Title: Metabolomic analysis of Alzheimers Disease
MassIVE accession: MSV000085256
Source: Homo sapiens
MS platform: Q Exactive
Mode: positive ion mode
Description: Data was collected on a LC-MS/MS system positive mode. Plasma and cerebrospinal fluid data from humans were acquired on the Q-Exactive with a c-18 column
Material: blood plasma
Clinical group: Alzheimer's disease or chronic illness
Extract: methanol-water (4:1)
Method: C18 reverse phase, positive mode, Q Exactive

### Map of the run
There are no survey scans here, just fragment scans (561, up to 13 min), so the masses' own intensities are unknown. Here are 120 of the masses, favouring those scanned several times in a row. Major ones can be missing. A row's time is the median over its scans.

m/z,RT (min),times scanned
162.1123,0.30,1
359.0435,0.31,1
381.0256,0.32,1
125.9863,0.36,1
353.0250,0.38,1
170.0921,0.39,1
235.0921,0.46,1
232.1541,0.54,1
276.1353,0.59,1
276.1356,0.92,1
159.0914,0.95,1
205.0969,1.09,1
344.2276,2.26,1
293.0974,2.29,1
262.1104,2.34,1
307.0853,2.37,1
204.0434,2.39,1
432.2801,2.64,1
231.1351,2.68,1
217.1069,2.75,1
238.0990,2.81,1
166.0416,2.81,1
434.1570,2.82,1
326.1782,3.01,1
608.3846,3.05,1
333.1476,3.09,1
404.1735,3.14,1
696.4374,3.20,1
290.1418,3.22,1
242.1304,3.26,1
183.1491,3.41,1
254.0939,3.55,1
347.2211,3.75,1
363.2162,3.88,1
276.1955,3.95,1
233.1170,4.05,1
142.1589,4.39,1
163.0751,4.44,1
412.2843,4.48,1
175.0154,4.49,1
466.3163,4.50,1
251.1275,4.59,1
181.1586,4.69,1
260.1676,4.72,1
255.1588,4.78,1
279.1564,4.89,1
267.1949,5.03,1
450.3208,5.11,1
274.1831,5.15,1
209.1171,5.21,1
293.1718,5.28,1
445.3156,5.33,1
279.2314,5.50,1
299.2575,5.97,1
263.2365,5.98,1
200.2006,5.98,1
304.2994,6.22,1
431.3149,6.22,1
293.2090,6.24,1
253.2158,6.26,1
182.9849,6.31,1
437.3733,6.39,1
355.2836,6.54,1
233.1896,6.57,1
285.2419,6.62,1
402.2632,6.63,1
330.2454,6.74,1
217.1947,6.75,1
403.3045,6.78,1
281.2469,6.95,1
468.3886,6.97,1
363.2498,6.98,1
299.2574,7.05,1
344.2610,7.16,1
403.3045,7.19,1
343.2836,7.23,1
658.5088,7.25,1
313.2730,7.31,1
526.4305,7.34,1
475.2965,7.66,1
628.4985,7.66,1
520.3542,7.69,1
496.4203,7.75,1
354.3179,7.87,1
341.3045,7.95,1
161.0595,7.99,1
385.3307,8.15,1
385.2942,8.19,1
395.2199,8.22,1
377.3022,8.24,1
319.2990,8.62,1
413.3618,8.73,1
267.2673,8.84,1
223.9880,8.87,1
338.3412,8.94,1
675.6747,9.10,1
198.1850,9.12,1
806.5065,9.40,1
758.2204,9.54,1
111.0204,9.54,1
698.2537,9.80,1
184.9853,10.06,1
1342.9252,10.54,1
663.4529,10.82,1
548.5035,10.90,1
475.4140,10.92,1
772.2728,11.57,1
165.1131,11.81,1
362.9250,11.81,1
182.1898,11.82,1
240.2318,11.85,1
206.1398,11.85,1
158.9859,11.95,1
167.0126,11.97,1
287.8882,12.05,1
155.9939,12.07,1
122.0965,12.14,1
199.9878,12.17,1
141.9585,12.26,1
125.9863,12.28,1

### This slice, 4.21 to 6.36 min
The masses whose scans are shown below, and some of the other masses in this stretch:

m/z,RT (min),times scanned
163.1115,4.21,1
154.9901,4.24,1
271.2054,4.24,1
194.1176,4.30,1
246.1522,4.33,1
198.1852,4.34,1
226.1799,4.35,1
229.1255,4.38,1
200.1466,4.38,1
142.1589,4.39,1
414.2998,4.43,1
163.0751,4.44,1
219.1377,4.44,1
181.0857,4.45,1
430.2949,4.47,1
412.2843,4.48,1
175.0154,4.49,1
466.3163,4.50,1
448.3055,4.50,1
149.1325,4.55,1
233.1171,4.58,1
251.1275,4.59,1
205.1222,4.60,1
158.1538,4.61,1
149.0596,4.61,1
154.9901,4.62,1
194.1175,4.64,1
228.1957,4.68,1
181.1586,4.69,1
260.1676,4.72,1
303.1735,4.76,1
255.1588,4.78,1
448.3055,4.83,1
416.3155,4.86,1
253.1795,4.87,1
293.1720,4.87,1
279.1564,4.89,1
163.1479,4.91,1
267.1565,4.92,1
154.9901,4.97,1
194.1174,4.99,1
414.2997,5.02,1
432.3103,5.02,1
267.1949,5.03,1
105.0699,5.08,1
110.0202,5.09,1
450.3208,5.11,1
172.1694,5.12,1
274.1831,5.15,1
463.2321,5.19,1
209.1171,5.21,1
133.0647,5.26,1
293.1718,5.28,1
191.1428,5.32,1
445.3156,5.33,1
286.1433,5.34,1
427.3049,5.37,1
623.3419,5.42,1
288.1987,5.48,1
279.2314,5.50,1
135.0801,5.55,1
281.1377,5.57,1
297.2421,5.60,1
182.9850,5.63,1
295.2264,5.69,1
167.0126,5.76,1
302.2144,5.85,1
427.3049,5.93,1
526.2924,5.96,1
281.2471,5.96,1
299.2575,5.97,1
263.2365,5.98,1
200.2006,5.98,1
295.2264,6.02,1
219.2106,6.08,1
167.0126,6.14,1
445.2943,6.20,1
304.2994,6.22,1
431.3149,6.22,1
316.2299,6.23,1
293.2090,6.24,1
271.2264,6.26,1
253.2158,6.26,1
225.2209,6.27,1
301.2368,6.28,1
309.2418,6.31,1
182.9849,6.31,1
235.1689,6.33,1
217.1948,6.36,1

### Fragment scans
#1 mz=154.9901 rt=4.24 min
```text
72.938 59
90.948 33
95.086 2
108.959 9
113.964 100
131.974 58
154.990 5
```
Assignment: Reads as inorganic or metal-containing ion.

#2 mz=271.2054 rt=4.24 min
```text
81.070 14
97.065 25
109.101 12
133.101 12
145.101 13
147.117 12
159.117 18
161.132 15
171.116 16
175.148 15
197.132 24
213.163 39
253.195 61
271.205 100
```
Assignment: Composition C19H27O+; not identified further.

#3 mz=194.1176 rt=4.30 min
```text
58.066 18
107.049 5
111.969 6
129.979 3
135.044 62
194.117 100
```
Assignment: Neutral losses: C3H9N to 135.044. Tentatively (4-carboxyphenyl)methyl-trimethylazanium, C[N+](C)(C)Cc1ccc(C(=O)O)cc1 (C11H16NO2, [M]+).
Possible structures for C11H16NO2 [M]+ (probability):
  (4-carboxyphenyl)methyl-trimethylazanium, C[N+](C)(C)Cc1ccc(C(=O)O)cc1: 58%
  (3-carboxyphenyl)methyl-trimethylazanium, C[N+](C)(C)Cc1cccc(C(=O)O)c1: 6%
  something else: 36%

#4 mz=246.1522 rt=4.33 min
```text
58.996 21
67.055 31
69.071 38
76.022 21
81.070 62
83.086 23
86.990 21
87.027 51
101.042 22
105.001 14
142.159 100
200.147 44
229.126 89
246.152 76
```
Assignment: Neutral losses: NH3 to 229.126, CH2O2 to 200.147. Fragments: 229.126 C12H21O2S+, 142.159 C9H20N+. Likely 2-octyl-1,3-thiazolidine-4-carboxylic acid, CCCCCCCCC1NC(C(=O)O)CS1 (C12H23NO2S, [M+H]+).
Possible structures for C12H23NO2S [M+H]+ (probability):
  2-octyl-1,3-thiazolidine-4-carboxylic acid, CCCCCCCCC1NC(C(=O)O)CS1: 70%
  something else: 30%

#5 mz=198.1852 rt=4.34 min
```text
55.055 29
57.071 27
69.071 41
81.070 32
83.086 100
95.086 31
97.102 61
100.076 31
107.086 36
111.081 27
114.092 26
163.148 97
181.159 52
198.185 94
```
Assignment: Fragments: 181.159 C12H21O+, 163.148 C12H19+, 97.102 C7H13+, 83.086 C6H11+. Composition C12H24NO+; not identified further.

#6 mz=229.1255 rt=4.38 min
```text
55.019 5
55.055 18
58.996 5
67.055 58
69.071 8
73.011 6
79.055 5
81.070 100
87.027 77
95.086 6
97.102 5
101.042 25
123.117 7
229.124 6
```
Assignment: Appears at about the same time as scan 4, and together they fit one molecule, C12H23NO2S, as [M+H]+ there and [M+H-NH3]+ here. The ion is then C12H21O2S+.

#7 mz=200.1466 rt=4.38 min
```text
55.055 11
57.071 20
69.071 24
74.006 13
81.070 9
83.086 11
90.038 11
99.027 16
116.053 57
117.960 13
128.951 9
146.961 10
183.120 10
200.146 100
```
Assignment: Composition C11H22NS+; not identified further.

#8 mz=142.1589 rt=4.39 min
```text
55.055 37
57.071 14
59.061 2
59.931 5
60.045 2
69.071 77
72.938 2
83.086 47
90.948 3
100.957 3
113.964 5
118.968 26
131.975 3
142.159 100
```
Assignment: Composition C9H20N+; not identified further.

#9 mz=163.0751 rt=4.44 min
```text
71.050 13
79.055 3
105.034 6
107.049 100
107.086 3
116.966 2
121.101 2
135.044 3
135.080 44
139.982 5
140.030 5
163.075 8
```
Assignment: Composition C10H11O2+; not identified further.

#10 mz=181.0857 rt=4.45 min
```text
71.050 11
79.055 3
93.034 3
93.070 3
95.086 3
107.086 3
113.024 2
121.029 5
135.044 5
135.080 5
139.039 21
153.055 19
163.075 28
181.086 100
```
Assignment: Fragment formulas: 163.075 C10H11O2+, 153.055 C8H9O3+, 139.039 C7H7O3+, 135.080 C9H11O+, 121.029 C7H5O2+, 71.050 C4H7O+. Likely formula C10H12O3 ([M+H]+, ion C10H13O3+).
Possible structures for C10H12O3 [M+H]+ (probability):
  1-(2,4-Dihydroxyphenyl)-1-butanone, CCCC(=O)c1ccc(O)cc1O: 7%
  4-hydroxy-6-[(E)-pent-1-enyl]pyran-2-one, CCCC=Cc1cc(O)cc(=O)o1: 5%
  something else: 88%

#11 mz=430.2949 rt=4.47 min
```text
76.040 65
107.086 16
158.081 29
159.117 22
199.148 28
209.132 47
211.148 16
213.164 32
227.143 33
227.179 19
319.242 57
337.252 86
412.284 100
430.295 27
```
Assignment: Assigned product ions: 412.284 C26H38NO3+, 337.252 C24H33O+, 319.242 C24H31+, 227.143 C16H19O+, 209.132 C16H17+, 76.040 C2H6NO2+. Composition C26H40NO4+; not identified further.

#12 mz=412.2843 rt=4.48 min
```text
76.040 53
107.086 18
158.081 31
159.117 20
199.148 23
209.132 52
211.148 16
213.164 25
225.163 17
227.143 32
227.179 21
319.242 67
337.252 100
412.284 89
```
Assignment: Composition C26H38NO3+; not identified further. May be an in-source fragment.

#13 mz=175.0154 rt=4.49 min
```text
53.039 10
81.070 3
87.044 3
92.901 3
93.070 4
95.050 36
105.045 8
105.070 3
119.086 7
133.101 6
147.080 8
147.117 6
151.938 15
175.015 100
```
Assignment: Neutral losses: HPO3 to 95.050. Tentative composition C6H8O4P+. The call may need more than this one scan.

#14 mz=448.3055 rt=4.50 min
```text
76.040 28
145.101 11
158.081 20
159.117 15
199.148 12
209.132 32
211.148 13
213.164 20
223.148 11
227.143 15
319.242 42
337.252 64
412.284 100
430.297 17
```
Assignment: Peaks explained: 412.284 C26H38NO3+, 319.242 C24H31+, 213.164 C16H21+, 209.132 C16H17+, 158.081 C7H12NO3+, 76.040 C2H6NO2+. Putatively glycocholic acid (C26H43NO6, [M+H-H2O]+): C1C2C(C(O)CC3CC(O)CCC32C)C2CCC(C(C)CCC(=O)NCC(=O)O)C2(C)C1O

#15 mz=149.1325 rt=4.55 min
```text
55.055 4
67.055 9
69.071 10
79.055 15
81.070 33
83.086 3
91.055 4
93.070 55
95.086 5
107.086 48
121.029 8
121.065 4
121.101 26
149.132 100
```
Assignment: Composition C11H17+; not identified further. May be an in-source fragment.

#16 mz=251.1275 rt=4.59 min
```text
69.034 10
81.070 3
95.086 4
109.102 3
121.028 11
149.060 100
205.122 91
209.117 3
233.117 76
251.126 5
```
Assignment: Likely formula C14H18O4 ([M+H]+, ion C14H19O4+). Class: Organooxygen compounds.
Possible structures for C14H18O4 [M+H]+ (probability):
  5-(4-ethoxyphenyl)-3-methyl-5-oxopentanoic acid, CCOc1ccc(C(=O)CC(C)CC(=O)O)cc1: 22%
  6-(4-ethoxyphenyl)-6-oxohexanoic acid, CCOc1ccc(C(=O)CCCCC(=O)O)cc1: 17%
  something else: 61%

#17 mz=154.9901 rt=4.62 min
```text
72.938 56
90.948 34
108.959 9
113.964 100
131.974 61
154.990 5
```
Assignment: Reads as inorganic or metal-containing ion.

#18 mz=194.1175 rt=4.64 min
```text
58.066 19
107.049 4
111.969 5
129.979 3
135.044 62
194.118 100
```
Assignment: Neutral losses: C3H9N to 135.044. Tentatively (4-carboxyphenyl)methyl-trimethylazanium, C[N+](C)(C)Cc1ccc(C(=O)O)cc1 (C11H16NO2, [M]+).
Possible structures for C11H16NO2 [M]+ (probability):
  (4-carboxyphenyl)methyl-trimethylazanium, C[N+](C)(C)Cc1ccc(C(=O)O)cc1: 58%
  (3-carboxyphenyl)methyl-trimethylazanium, C[N+](C)(C)Cc1cccc(C(=O)O)c1: 6%
  something else: 36%

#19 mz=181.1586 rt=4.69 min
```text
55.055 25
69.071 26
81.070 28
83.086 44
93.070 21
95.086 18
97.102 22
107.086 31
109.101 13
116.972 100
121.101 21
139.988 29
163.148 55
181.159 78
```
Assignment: Neutral losses: H2O to 163.148. Peaks explained: 163.148 C12H19+, 107.086 C8H11+, 83.086 C6H11+. Composition C12H21O+; not identified further.

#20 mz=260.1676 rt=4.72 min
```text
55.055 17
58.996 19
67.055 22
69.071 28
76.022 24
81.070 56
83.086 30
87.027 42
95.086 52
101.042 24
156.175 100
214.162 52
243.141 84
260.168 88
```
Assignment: Neutral losses: NH3 to 243.141, CH2O2 to 214.162. Assigned ions: 243.141 C13H23O2S+, 156.175 C10H22N+, 81.070 C6H9+. Tentatively 2-nonyl-1,3-thiazolidine-4-carboxylic acid, CCCCCCCCCC1NC(C(=O)O)CS1 (C13H25NO2S, [M+H]+). Class: Carboxylic acids and derivatives.
Possible structures for C13H25NO2S [M+H]+ (probability):
  2-nonyl-1,3-thiazolidine-4-carboxylic acid, CCCCCCCCCC1NC(C(=O)O)CS1: 58%
  something else: 42%

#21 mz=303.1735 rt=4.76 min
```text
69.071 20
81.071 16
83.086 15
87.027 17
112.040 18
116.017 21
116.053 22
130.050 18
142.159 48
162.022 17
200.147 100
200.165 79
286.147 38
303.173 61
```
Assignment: Neutral losses: NH3 to 286.147. Fragments: 200.165 C11H22NO2+, 200.147 C11H22NS+. Likely 2-[(2-octyl-1,3-thiazolidine-4-carbonyl)amino]acetic acid, CCCCCCCCC1NC(C(=O)NCC(=O)O)CS1 or a close isomer (C14H26N2O3S, [M+H]+).

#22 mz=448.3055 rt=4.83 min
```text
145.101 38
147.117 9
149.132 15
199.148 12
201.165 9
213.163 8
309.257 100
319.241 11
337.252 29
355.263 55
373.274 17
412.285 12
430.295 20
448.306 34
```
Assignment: Fragments: 355.263 C24H35O2+, 309.257 C23H33+. Composition C26H42NO5+; not identified further. Class: Steroids and steroid derivatives.

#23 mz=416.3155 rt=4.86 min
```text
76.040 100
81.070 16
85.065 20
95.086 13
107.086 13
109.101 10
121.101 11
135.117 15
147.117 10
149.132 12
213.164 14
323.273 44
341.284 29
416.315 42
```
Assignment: Peaks explained: 323.273 C24H35+, 76.040 C2H6NO2+. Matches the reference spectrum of Glycolithocholic acid. Formula C26H43NO4, ion [M+H-H2O]+, structure C1CC2(C)C(CCC3C2CCC2(C)C(C(C)CCC(=O)NCC(=O)O)CCC32)CC1O.

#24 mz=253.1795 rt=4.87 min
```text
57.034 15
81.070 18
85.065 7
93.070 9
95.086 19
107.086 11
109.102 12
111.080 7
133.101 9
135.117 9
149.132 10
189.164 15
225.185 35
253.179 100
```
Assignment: Composition C15H25O3+; not identified further.

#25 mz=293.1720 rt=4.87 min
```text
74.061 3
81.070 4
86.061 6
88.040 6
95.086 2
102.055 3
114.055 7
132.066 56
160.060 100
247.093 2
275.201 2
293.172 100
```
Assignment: Tentative composition C15H26NaO4+. The call may need more than this one scan. Some main peaks are unassigned, so the spectrum may be mixed.

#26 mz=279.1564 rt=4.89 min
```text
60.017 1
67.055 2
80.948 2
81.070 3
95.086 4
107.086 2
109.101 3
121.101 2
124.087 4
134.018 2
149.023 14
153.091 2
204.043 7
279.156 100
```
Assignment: Tentative composition C14H24NaO4+. A better scan would help confirm this.

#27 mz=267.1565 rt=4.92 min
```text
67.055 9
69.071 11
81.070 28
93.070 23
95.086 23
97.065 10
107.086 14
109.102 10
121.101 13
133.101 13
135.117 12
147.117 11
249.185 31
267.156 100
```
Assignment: Likely formula C13H24O4 ([M+Na]+, ion C13H24NaO4+).
Possible structures for C13H24O4 [M+Na]+ (probability):
  Brassylic acid, O=C(O)CCCCCCCCCCCC(=O)O: 13%
  12-methoxy-12-oxododecanoic acid, COC(=O)CCCCCCCCCCC(=O)O: 5%
  something else: 82%

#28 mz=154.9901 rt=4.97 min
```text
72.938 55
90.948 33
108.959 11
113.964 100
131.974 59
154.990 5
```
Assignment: Reads as inorganic or metal-containing ion.

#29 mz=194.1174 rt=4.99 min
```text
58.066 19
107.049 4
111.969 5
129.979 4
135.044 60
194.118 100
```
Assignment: Neutral losses: C3H9N to 135.044. Tentatively (4-carboxyphenyl)methyl-trimethylazanium, C[N+](C)(C)Cc1ccc(C(=O)O)cc1 (C11H16NO2, [M]+).
Possible structures for C11H16NO2 [M]+ (probability):
  (4-carboxyphenyl)methyl-trimethylazanium, C[N+](C)(C)Cc1ccc(C(=O)O)cc1: 58%
  (3-carboxyphenyl)methyl-trimethylazanium, C[N+](C)(C)Cc1cccc(C(=O)O)c1: 6%
  something else: 36%

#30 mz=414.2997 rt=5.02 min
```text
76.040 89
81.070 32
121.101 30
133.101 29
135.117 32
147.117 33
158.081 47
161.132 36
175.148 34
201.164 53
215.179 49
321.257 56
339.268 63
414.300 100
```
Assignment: Composition C26H40NO3+; not identified further.

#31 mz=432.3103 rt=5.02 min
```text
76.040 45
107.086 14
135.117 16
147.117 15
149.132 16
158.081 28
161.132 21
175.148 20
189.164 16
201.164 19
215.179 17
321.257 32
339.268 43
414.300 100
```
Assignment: Fragments: 414.300 C26H40NO3+, 76.040 C2H6NO2+. Level 2: Glycoursodeoxycholic acid | C26H43NO5 | [M+H-H2O]+ | CC(CCC(=O)NCC(=O)O)C1CCC2C3C(O)CC4CC(O)CCC4(C)C3CCC12C

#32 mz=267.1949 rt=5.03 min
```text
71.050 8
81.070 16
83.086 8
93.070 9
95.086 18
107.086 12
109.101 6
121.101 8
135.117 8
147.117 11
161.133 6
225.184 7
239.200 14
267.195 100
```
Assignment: Assigned product ions: 95.086 C7H11+, 81.070 C6H9+. Composition C16H27O3+; not identified further.

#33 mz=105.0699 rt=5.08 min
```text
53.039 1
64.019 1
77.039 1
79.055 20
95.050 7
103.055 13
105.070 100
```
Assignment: Composition C8H9+; not identified further.

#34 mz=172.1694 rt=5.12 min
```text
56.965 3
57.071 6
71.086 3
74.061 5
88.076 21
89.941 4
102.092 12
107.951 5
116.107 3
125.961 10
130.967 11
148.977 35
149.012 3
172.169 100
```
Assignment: Fragments: 116.107 C6H14NO+, 102.092 C5H12NO+, 88.076 C4H10NO+, 74.061 C3H8NO+, 71.086 C5H11+, 57.071 C4H9+. Likely formula C10H21NO ([M+H]+, ion C10H22NO+).

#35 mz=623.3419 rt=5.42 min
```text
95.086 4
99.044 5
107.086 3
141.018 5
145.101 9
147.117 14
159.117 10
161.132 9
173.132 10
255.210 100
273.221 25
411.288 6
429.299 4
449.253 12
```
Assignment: Likely formula C33H50O11 ([M+H]+, ion C33H51O11+).
Possible structures for C33H50O11 [M+H]+ (probability):
  CC1C2C(CC3C4CCC5CC(OC6OC(C(=O)O)C(O)C(O)C6O)CCC5(C)C4CCC32C)OC12CCC(C(=O)O)CO2 (in silico): 14%
  something else: 86%

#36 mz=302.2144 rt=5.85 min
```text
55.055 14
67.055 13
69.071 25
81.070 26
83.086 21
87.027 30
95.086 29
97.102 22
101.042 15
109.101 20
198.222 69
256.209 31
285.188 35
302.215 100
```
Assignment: Likely formula C16H31NO2S ([M+H]+, ion C16H32NO2S+).
Possible structures for C16H31NO2S [M+H]+ (probability):
  2-dodecyl-1,3-thiazolidine-4-carboxylic acid, CCCCCCCCCCCCC1NC(C(=O)O)CS1: 44%
  CCCCCCCCCCC(C)C1NC(C(=O)O)CS1 (in silico): 4%
  something else: 52%

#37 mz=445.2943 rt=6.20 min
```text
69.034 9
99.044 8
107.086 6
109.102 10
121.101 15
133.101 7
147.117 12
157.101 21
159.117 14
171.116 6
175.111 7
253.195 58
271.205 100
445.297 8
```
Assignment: Fragment formulas: 271.205 C19H27O+, 253.195 C19H25+, 159.117 C12H15+, 157.101 C12H13+, 147.117 C11H15+, 121.101 C9H13+. Composition C27H41O5+; not identified further. Class: Steroids and steroid derivatives.

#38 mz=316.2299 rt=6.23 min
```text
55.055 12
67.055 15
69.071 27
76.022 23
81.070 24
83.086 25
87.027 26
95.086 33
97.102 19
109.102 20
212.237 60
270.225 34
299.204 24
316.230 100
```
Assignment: Likely formula C17H33NO2S ([M+H]+, ion C17H34NO2S+).
Possible structures for C17H33NO2S [M+H]+ (probability):
  2-tridecyl-1,3-thiazolidine-4-carboxylic acid, CCCCCCCCCCCCCC1NC(C(=O)O)CS1: 42%
  something else: 58%

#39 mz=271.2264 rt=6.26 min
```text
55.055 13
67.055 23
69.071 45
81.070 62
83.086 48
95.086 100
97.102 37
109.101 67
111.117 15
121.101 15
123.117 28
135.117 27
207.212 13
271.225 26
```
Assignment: Assigned product ions: 109.101 C8H13+, 97.102 C7H13+, 95.086 C7H11+, 83.086 C6H11+, 81.070 C6H9+, 69.071 C5H9+. Likely formula C16H30O3 ([M+H]+, ion C16H31O3+).

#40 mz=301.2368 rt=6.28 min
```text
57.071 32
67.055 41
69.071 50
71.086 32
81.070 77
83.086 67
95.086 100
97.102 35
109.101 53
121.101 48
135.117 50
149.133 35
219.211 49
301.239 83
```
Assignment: Likely formula C17H32O4 ([M+H]+, ion C17H33O4+).
Possible structures for C17H32O4 [M+H]+ (probability):
  Heptadecanedioic acid, O=C(O)CCCCCCCCCCCCCCCC(=O)O: 46%
  something else: 54%

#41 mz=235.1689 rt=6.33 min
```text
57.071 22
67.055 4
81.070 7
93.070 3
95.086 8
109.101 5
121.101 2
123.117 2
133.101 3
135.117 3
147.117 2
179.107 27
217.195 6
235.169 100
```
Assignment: Assigned ions: 179.107 C11H15O2+, 95.086 C7H11+, 57.071 C4H9+. Likely formula C15H22O2 ([M+H]+, ion C15H23O2+).
Possible structures for C15H22O2 [M+H]+ (probability):
  3,5-Ditert-butyl-4-hydroxybenzaldehyde, CC(C)(C)c1cc(C=O)cc(C(C)(C)C)c1O: 22%
  3,5-Di-tert-butylsalicylaldehyde, CC(C)(C)c1cc(C=O)c(O)c(C(C)(C)C)c1: 13%
  3,5-Di-tert-butylbenzoic acid, CC(C)(C)c1cc(C(=O)O)cc(C(C)(C)C)c1: 4%
  something else: 61%

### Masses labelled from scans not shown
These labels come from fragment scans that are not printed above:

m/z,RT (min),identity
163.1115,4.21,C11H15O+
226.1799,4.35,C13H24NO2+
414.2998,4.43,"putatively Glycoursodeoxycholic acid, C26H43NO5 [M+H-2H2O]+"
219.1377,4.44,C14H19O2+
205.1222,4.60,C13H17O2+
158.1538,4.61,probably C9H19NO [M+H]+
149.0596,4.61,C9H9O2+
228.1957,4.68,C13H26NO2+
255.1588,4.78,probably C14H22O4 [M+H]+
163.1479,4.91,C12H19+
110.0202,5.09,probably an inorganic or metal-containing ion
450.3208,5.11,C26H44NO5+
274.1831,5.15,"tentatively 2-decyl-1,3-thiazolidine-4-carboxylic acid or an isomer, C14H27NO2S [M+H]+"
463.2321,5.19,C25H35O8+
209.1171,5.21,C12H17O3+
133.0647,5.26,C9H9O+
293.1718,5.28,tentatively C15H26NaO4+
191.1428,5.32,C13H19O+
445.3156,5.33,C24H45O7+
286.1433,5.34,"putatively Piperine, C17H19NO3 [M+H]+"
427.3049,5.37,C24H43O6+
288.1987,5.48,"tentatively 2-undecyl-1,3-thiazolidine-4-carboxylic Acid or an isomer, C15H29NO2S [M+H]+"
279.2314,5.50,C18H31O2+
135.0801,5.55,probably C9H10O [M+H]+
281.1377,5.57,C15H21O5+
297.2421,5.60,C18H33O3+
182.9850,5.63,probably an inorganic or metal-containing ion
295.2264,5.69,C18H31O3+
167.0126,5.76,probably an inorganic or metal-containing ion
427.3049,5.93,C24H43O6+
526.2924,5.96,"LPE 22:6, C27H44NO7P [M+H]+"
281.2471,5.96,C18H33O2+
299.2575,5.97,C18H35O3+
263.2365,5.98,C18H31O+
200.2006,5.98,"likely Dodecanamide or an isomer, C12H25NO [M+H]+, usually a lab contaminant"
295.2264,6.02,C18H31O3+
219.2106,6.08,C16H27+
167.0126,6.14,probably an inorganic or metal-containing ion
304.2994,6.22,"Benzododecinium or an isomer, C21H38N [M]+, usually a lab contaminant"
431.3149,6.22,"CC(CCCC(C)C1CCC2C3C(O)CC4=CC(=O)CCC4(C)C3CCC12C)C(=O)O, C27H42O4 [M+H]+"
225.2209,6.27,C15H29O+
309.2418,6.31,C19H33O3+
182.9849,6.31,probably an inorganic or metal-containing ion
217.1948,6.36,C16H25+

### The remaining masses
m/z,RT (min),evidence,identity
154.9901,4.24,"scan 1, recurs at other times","probably an inorganic or metal-containing ion (perhaps background, or a peak's tail)"
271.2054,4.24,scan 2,C19H27O+
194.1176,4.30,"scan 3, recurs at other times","tentatively (4-carboxyphenyl)methyl-trimethylazanium, C11H16NO2 [M]+, usually a lab contaminant (perhaps background, or a peak's tail)"
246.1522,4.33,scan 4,"likely 2-octyl-1,3-thiazolidine-4-carboxylic acid, C12H23NO2S [M+H]+"
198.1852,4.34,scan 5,C12H24NO+
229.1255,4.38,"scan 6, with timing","probably [M+H-NH3]+ of the molecule that gives 246.1522 (likely 2-octyl-1,3-thiazolidine-4-carboxylic acid)"
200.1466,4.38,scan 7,C11H22NS+
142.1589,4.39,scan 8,C9H20N+
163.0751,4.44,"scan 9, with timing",probably [M+H-H2O]+ of the molecule that gives 181.0857 (C10H12O3)
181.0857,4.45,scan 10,probably C10H12O3 [M+H]+
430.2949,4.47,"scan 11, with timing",probably [M+H-2H2O]+ of the molecule that gives 448.3055 (putatively glycocholic acid)
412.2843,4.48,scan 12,C26H38NO3+
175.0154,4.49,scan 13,tentatively C6H8O4P+
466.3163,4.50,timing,probably [M+H]+ of the molecule that gives 448.3055 (putatively glycocholic acid)
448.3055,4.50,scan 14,"putatively glycocholic acid, C26H43NO6 [M+H-H2O]+"
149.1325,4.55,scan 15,C11H17+
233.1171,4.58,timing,probably [M+H-H2O]+ of the molecule that gives 251.1275 (C14H18O4)
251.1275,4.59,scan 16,probably C14H18O4 [M+H]+
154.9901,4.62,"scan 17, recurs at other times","probably an inorganic or metal-containing ion (perhaps background, or a peak's tail)"
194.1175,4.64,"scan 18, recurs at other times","tentatively (4-carboxyphenyl)methyl-trimethylazanium, C11H16NO2 [M]+, usually a lab contaminant (perhaps background, or a peak's tail)"
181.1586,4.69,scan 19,C12H21O+
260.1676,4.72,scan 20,"tentatively 2-nonyl-1,3-thiazolidine-4-carboxylic acid, C13H25NO2S [M+H]+"
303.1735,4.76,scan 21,"likely 2-[(2-octyl-1,3-thiazolidine-4-carbonyl)amino]acetic acid or an isomer, C14H26N2O3S [M+H]+"
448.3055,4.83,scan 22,C26H42NO5+
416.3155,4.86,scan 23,"putatively Glycolithocholic acid, C26H43NO4 [M+H-H2O]+"
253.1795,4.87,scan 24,C15H25O3+
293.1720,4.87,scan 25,tentatively C15H26NaO4+ (the spectrum may be mixed)
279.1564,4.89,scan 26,tentatively C14H24NaO4+
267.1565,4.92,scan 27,probably C13H24O4 [M+Na]+
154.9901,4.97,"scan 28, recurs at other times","probably an inorganic or metal-containing ion (perhaps background, or a peak's tail)"
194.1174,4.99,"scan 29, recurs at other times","tentatively (4-carboxyphenyl)methyl-trimethylazanium, C11H16NO2 [M]+, usually a lab contaminant (perhaps background, or a peak's tail)"
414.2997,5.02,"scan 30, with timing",probably [M+H-2H2O]+ of the molecule that gives 432.3103 (putatively Glycoursodeoxycholic acid)
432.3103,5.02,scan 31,"putatively Glycoursodeoxycholic acid, C26H43NO5 [M+H-H2O]+"
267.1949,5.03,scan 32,C16H27O3+
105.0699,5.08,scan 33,C8H9+
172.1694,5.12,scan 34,probably C10H21NO [M+H]+
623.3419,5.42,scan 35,probably C33H50O11 [M+H]+
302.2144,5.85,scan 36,probably C16H31NO2S [M+H]+
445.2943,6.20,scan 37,C27H41O5+
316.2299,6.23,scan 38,probably C17H33NO2S [M+H]+
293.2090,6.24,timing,probably [M+Na]+ of the molecule that gives 271.2264 (C16H30O3)
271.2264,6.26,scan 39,probably C16H30O3 [M+H]+
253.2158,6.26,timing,probably [M+H-H2O]+ of the molecule that gives 271.2264 (C16H30O3)
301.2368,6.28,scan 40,probably C17H32O4 [M+H]+
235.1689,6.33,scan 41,probably C15H22O2 [M+H]+

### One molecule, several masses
- At 4.33 min, 2 masses probably come from one molecule, likely 2-octyl-1,3-thiazolidine-4-carboxylic acid (C12H23NO2S): 246.1522 [M+H]+ and 229.1255 [M+H-NH3]+.
- At 4.45 min, 2 masses probably come from one molecule, C10H12O3: 181.0857 [M+H]+ and 163.0751 [M+H-H2O]+.
- At 4.50 min, 3 masses probably come from one molecule, putatively glycocholic acid (C26H43NO6): 448.3055 [M+H-H2O]+, 466.3163 [M+H]+ and 430.2949 [M+H-2H2O]+.
- At 4.59 min, 2 masses probably come from one molecule, C14H18O4: 251.1275 [M+H]+ and 233.1171 [M+H-H2O]+.
- At 5.02 min, 2 masses probably come from one molecule, putatively Glycoursodeoxycholic acid (C26H43NO5): 432.3103 [M+H-H2O]+ and 414.2997 [M+H-2H2O]+.
- At 6.26 min, 3 masses probably come from one molecule, C16H30O3: 271.2264 [M+H]+, 293.2090 [M+Na]+ and 253.2158 [M+H-H2O]+.